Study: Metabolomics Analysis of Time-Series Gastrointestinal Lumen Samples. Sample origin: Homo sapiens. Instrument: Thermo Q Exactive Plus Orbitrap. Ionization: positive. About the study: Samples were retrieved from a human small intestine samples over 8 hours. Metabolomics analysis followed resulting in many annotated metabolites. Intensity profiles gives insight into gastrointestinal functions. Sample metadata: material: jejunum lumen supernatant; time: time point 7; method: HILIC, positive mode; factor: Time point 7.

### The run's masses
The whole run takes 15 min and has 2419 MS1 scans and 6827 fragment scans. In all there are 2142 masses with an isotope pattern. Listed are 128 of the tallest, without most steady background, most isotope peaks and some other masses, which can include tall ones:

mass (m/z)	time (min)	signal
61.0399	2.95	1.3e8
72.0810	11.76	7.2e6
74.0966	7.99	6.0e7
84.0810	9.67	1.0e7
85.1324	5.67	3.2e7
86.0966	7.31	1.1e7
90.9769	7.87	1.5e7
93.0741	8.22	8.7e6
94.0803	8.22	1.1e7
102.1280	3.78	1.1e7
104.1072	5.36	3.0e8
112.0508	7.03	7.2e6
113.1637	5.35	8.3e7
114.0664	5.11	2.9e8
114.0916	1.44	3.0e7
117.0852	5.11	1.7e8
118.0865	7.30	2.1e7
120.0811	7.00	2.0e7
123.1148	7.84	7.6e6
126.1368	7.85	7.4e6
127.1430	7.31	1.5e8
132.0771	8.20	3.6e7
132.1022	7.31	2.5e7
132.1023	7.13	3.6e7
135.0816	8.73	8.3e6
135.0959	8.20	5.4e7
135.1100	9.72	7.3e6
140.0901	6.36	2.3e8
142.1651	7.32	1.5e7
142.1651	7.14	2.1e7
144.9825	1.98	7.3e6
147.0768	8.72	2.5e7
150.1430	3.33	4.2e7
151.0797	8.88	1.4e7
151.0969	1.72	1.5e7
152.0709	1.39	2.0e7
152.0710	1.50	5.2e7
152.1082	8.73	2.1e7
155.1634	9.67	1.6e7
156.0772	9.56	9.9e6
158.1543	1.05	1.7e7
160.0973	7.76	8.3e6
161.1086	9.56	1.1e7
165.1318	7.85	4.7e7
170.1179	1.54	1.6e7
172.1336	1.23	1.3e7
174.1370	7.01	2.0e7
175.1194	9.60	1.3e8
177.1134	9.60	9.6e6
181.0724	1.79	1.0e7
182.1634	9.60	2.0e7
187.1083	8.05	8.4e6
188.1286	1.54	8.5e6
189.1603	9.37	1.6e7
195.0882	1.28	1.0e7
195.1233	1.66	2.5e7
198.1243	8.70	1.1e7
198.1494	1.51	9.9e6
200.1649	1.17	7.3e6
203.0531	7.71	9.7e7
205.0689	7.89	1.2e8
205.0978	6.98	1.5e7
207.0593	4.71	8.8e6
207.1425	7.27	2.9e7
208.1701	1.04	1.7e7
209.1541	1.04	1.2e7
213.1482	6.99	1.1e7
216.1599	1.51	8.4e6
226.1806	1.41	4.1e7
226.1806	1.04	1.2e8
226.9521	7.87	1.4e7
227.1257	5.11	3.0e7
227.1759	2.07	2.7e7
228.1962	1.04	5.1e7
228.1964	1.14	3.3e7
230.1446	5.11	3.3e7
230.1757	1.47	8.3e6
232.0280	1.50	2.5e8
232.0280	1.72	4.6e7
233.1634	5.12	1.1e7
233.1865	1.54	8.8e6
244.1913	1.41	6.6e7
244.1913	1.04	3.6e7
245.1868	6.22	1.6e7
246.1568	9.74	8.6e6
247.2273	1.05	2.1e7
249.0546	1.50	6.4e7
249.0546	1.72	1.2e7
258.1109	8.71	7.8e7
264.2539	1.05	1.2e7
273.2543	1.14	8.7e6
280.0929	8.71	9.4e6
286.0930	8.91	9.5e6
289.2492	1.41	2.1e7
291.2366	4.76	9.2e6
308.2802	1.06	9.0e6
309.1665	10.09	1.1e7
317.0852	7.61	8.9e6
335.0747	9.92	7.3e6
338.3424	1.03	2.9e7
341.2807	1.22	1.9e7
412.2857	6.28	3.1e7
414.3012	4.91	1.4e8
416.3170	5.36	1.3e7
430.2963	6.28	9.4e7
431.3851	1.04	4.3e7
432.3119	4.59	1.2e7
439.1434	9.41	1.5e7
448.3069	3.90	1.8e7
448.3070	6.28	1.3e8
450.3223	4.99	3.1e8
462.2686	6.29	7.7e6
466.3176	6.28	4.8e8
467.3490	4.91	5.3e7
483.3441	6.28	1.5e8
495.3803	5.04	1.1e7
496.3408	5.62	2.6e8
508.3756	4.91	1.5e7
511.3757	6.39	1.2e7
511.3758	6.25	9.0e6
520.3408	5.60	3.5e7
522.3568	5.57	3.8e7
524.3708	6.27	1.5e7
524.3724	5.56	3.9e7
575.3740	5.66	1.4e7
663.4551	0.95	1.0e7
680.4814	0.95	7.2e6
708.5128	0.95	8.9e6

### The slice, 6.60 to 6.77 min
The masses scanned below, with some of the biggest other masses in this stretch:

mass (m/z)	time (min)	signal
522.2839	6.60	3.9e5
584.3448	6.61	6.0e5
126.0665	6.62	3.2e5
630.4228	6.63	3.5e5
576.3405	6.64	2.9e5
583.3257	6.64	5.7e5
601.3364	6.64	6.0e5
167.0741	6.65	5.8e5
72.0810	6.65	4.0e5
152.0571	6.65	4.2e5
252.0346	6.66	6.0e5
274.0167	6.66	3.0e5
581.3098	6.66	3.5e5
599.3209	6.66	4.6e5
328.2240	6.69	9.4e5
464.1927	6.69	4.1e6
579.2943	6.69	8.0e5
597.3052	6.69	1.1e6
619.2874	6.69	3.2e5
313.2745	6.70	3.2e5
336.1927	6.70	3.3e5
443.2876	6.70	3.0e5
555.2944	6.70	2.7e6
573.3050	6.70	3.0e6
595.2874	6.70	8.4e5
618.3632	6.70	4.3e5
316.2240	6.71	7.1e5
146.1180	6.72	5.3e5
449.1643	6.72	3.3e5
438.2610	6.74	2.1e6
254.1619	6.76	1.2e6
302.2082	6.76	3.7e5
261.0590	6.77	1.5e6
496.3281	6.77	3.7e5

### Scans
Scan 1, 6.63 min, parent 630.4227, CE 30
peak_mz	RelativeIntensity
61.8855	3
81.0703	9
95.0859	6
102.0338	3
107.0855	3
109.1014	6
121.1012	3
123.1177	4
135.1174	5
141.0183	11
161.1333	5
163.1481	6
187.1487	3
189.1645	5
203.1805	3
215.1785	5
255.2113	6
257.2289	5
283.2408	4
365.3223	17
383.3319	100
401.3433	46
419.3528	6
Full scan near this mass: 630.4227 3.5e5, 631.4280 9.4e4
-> C33H60NO10+; most likely C33H56O10 as [M+NH4]+. No structure assigned. Some main peaks are unassigned, so the spectrum may be mixed.

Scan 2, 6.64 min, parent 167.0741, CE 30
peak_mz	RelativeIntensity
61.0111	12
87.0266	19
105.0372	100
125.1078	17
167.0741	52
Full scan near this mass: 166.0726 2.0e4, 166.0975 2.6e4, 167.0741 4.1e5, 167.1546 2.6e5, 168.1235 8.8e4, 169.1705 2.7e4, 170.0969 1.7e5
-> [M+H]+ of C6H14O3S; best candidate, uncertain: 2-[2-(2-hydroxyethylsulfanyl)ethoxy]ethanol, OCCOCCSCCO.
Annotated peaks: 61.0111 C2H5S+; 87.0266 C4H7S+; 105.0372 C4H9OS+ (C2H6O2 lost); 167.0741 C6H15O3S+ precursor
Possible structures for C6H14O3S [M+H]+ (probability): 70% 2-[2-(2-hydroxyethylsulfanyl)ethoxy]ethanol, OCCOCCSCCO; 30% other

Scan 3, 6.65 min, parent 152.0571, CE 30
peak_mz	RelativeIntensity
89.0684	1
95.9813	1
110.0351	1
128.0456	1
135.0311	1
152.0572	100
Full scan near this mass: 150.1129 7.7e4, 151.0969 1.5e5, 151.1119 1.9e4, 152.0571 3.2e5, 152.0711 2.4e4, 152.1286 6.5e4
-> Ion formula C5H6N5O+; adduct and structure open.

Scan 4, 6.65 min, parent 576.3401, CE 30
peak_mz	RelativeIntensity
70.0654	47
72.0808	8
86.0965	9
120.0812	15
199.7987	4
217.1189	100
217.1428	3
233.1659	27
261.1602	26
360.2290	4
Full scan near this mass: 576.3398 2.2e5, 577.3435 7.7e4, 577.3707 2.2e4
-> C29H46N5O7+; most likely C29H45N5O7 as [M+H]+. No structure assigned. Class: Polypeptides.
Annotated peaks: 70.0654 C4H8N+; 72.0808 C4H10N+; 86.0965 C5H12N+; 120.0812 C8H10N+; 217.1189 C9H17N2O4+; 233.1659 C14H21N2O+; 261.1602 C15H21N2O2+

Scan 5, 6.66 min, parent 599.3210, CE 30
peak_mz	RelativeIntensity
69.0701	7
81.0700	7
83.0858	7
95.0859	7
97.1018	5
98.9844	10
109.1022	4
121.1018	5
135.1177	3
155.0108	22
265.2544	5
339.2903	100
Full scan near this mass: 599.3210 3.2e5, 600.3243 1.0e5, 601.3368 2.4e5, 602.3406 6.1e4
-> [M+H]+ of LPI 18:1, C27H51O12P.
Annotated peaks: 69.0701 C5H9+; 81.0700 C6H9+; 83.0858 C6H11+; 95.0859 C7H11+; 97.1018 C7H13+; 98.9844 H4O4P+; 121.1018 C9H13+; 155.0108 C3H8O5P+; 339.2903 C21H39O3+

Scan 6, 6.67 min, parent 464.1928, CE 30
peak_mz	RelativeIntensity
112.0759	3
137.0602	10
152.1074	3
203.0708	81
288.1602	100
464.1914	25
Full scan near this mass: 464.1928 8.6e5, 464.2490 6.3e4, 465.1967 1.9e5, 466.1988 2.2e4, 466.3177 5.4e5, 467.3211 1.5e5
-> Ion formula C23H30NO9+; adduct and structure open. Class: Organooxygen compounds.
Annotated peaks: 137.0602 C8H9O2+; 203.0708 C12H11O3+; 288.1602 C17H22NO3+; 464.1914 C23H30NO9+ precursor

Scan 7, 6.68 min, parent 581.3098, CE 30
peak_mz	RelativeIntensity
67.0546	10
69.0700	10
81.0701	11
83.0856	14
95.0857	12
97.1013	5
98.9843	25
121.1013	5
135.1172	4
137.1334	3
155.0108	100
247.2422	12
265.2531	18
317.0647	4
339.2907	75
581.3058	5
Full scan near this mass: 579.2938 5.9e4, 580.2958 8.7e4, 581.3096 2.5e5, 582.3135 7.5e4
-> Elutes with scan 5, and together they fit one molecule, C27H51O12P, as [M+H]+ there and [M+H-H2O]+ here. A weak lead: LPI 18:1, C27H51O12P, [M+H-H2O]+.
Annotated peaks: 67.0546 C5H7+; 69.0700 C5H9+; 81.0701 C6H9+; 83.0856 C6H11+; 95.0857 C7H11+; 97.1013 C7H13+; 98.9843 H4O4P+; 121.1013 C9H13+; 135.1172 C10H15+; 155.0108 C3H8O5P+; 247.2422 C18H31+; 265.2531 C18H33O+; 317.0647 C9H18O10P+; 339.2907 C21H39O3+; 581.3058 C27H50O11P+ precursor

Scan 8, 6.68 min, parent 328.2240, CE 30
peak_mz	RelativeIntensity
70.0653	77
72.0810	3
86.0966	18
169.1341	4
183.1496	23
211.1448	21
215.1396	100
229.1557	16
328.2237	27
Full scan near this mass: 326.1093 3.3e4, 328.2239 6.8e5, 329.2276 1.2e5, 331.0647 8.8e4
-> C16H30N3O4+; most likely C16H29N3O4 as [M+H]+. No structure assigned.
Annotated peaks: 70.0653 C4H8N+; 86.0966 C5H12N+; 169.1341 C9H17N2O+; 183.1496 C10H19N2O+; 211.1448 C11H19N2O2+; 215.1396 C10H19N2O3+; 229.1557 C11H21N2O3+ (C5H9NO lost); 328.2237 C16H30N3O4+ precursor
Possible structures for C16H29N3O4 [M+H]+ (probability): 28% Ile-Pro-Val, CCC(C)C(N)C(=O)N1CCCC1C(=O)NC(C(=O)O)C(C)C; 10% Leu-Pro-Val, CC(C)CC(N)C(=O)N1CCCC1C(=O)NC(C(=O)O)C(C)C; 3% CCC(C)C(NC(=O)C1CCCN1C(=O)C(N)C(C)C)C(=O)O; 59% other

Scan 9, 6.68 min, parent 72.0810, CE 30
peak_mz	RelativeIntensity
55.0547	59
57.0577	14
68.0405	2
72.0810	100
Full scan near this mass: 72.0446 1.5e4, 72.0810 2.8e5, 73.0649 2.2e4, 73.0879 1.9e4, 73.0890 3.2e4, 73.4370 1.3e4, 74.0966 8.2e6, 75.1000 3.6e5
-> Ion formula C4H10N+; adduct and structure open.
Annotated peaks: 55.0547 C4H7+ (NH3 lost); 72.0810 C4H10N+ precursor

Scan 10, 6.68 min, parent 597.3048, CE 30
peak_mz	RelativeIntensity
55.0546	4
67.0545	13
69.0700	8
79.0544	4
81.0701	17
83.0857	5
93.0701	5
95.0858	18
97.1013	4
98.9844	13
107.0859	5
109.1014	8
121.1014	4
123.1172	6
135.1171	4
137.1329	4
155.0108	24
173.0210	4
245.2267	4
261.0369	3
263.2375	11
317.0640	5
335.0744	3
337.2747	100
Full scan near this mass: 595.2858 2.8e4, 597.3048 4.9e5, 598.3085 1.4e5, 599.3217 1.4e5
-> A weak lead: LPI 18:2, C27H49O12P, [M+H]+.
Annotated peaks: 55.0546 C4H7+; 67.0545 C5H7+; 69.0700 C5H9+; 81.0701 C6H9+; 83.0857 C6H11+; 93.0701 C7H9+; 95.0858 C7H11+; 98.9844 H4O4P+; 107.0859 C8H11+; 109.1014 C8H13+; 121.1014 C9H13+; 123.1172 C9H15+; 155.0108 C3H8O5P+; 245.2267 C18H29+; 263.2375 C18H31O+; 317.0640 C9H18O10P+; 337.2747 C21H37O3+

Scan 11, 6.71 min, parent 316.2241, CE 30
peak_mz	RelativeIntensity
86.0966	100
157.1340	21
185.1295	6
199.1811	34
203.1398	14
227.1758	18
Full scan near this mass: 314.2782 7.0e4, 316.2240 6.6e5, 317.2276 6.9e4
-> C15H30N3O4+; most likely C15H29N3O4 as [M+H]+. No structure assigned. Class: Polypeptides.
Annotated peaks: 86.0966 C5H12N+; 157.1340 C8H17N2O+; 185.1295 C9H17N2O2+; 199.1811 C11H23N2O+; 203.1398 C9H19N2O3+; 227.1758 C12H23N2O2+ (C3H7NO2 lost)
Possible structures for C15H29N3O4 [M+H]+ (probability): 9% Ile-Ile-Ala, CCC(C)C(N)C(=O)NC(C(=O)NC(C)C(=O)O)C(C)CC; 6% Leu-Leu-Ala, CC(C)CC(N)C(=O)NC(CC(C)C)C(=O)NC(C)C(=O)O; 6% Ile-Leu-Ala, CCC(C)C(N)C(=O)NC(CC(C)C)C(=O)NC(C)C(=O)O; 5% Leu-Ile-Ala, CCC(C)C(NC(=O)C(N)CC(C)C)C(=O)NC(C)C(=O)O; 74% other

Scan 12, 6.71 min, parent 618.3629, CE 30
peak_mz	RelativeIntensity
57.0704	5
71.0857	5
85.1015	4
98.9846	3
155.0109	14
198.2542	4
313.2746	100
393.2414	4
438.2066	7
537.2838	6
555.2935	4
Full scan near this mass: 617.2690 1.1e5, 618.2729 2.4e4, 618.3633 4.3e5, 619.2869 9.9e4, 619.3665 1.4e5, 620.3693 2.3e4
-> Ion formula probably C27H57NO12P+. Another ion of the same compound would help confirm this.
Annotated peaks: 57.0704 C4H9+; 71.0857 C5H11+; 155.0109 C3H8O5P+; 313.2746 C19H37O3+; 393.2414 C19H38O6P+; 537.2838 C25H46O10P+

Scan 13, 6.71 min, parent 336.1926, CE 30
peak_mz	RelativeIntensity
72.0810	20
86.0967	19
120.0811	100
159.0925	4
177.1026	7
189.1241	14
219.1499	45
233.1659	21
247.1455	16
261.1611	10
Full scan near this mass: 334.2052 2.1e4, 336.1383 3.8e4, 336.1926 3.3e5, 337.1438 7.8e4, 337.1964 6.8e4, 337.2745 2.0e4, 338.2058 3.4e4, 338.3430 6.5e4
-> C17H26N3O4+; most likely C17H25N3O4 as [M+H]+. No structure assigned.
Annotated peaks: 72.0810 C4H10N+; 86.0967 C5H12N+; 120.0811 C8H10N+; 177.1026 C10H13N2O+; 189.1241 C8H17N2O3+; 219.1499 C13H19N2O+; 233.1659 C14H21N2O+; 247.1455 C14H19N2O2+ (C3H7NO2 lost); 261.1611 C15H21N2O2+ (C2H5NO2 lost)
Possible structures for C17H25N3O4 [M+H]+ (probability): 45% Phe-Val-Ala, CC(NC(=O)C(NC(=O)C(N)Cc1ccccc1)C(C)C)C(=O)O; 8% Phe-Ala-Val, CC(NC(=O)C(N)Cc1ccccc1)C(=O)NC(C(=O)O)C(C)C; 47% other

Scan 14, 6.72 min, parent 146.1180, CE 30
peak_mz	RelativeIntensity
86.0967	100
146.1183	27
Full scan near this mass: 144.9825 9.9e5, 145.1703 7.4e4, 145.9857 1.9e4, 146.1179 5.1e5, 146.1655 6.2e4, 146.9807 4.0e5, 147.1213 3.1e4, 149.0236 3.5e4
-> Ion formula C7H16NO2+; adduct and structure open. Class: Carboxylic acids and derivatives.
Annotated peaks: 86.0967 C5H12N+ (C2H4O2 lost); 146.1183 C7H16NO2+ precursor

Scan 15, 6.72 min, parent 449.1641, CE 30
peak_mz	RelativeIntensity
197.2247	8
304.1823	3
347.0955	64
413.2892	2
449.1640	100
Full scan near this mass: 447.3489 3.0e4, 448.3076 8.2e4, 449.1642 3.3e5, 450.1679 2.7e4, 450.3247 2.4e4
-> Ion formula probably C17H30NaO12+.
Annotated peaks: 347.0955 C12H20NaO10+; 449.1640 C17H30NaO12+ precursor
Possible structures for C17H30O12 [M+Na]+ (probability): 9% CC(C)(C)C(=O)OC1OC(COC2OC(CO)C(O)C(O)C2O)C(O)C(O)C1O; 3% CC(C)(C)C(=O)OC1OC(CO)C(O)C(OC2OC(CO)C(O)C(O)C2O)C1O; 88% other

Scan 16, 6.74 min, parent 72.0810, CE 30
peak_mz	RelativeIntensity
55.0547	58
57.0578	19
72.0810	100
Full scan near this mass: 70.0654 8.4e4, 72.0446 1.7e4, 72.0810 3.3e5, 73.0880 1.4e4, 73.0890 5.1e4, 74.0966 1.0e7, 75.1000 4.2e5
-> Ion formula C4H10N+; adduct and structure open.
Annotated peaks: 55.0547 C4H7+ (NH3 lost); 72.0810 C4H10N+ precursor

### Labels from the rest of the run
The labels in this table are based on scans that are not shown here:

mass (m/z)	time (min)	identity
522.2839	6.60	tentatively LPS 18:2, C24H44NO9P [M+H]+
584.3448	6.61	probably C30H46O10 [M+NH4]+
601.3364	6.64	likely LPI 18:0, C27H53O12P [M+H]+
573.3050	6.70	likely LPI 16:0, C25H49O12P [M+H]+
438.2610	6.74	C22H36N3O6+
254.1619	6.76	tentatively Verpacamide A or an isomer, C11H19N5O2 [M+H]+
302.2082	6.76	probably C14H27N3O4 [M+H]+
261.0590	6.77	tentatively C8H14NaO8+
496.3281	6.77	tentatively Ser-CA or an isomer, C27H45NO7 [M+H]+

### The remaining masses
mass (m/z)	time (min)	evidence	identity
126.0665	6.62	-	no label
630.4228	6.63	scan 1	probably C33H56O10 [M+NH4]+ (the spectrum may be mixed)
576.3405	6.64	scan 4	probably C29H45N5O7 [M+H]+
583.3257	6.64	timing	probably [M+H-H2O]+ of the molecule that gives 601.3364 (likely LPI 18:0)
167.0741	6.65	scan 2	tentatively 2-[2-(2-hydroxyethylsulfanyl)ethoxy]ethanol, C6H14O3S [M+H]+, usually a lab contaminant
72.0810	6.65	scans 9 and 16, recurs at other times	C4H10N+ (perhaps background, or a peak's tail)
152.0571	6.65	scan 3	probably C5H6N5O+
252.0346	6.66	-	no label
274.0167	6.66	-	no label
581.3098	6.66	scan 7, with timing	probably [M+H-H2O]+ of the molecule that gives 599.3209 (LPI 18:1)
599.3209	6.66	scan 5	LPI 18:1, C27H51O12P [M+H]+
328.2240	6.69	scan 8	probably C16H29N3O4 [M+H]+
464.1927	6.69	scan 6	C23H30NO9+
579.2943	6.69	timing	probably [M+H-H2O]+ of the molecule that gives 597.3052 (tentatively LPI 18:2)
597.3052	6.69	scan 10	tentatively LPI 18:2, C27H49O12P [M+H]+
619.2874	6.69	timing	probably [M+Na]+ of the molecule that gives 597.3052 (tentatively LPI 18:2)
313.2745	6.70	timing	probably an in-source fragment of the molecule that gives 618.3632 (tentatively C27H57NO12P+)
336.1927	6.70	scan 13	probably C17H25N3O4 [M+H]+
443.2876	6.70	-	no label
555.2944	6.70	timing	probably [M+H-H2O]+ of the molecule that gives 573.3050 (likely LPI 16:0)
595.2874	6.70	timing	probably [M+Na]+ of the molecule that gives 573.3050 (likely LPI 16:0)
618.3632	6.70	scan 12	tentatively C27H57NO12P+
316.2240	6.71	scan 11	probably C15H29N3O4 [M+H]+
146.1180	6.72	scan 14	C7H16NO2+
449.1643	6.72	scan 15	tentatively C17H30NaO12+

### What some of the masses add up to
- At 6.64 min, 2 masses probably come from one molecule, likely LPI 18:0 (C27H53O12P): 601.3364 [M+H]+ and 583.3257 [M+H-H2O]+.
- At 6.66 min, 2 masses probably come from one molecule, LPI 18:1 (C27H51O12P): 599.3209 [M+H]+ and 581.3098 [M+H-H2O]+.
- At 6.69 min, 3 masses probably come from one molecule, tentatively LPI 18:2 (C27H49O12P): 597.3052 [M+H]+, 619.2874 [M+Na]+ and 579.2943 [M+H-H2O]+.
- At 6.70 min, 3 masses probably come from one molecule, likely LPI 16:0 (C25H49O12P): 573.3050 [M+H]+, 595.2874 [M+Na]+ and 555.2944 [M+H-H2O]+.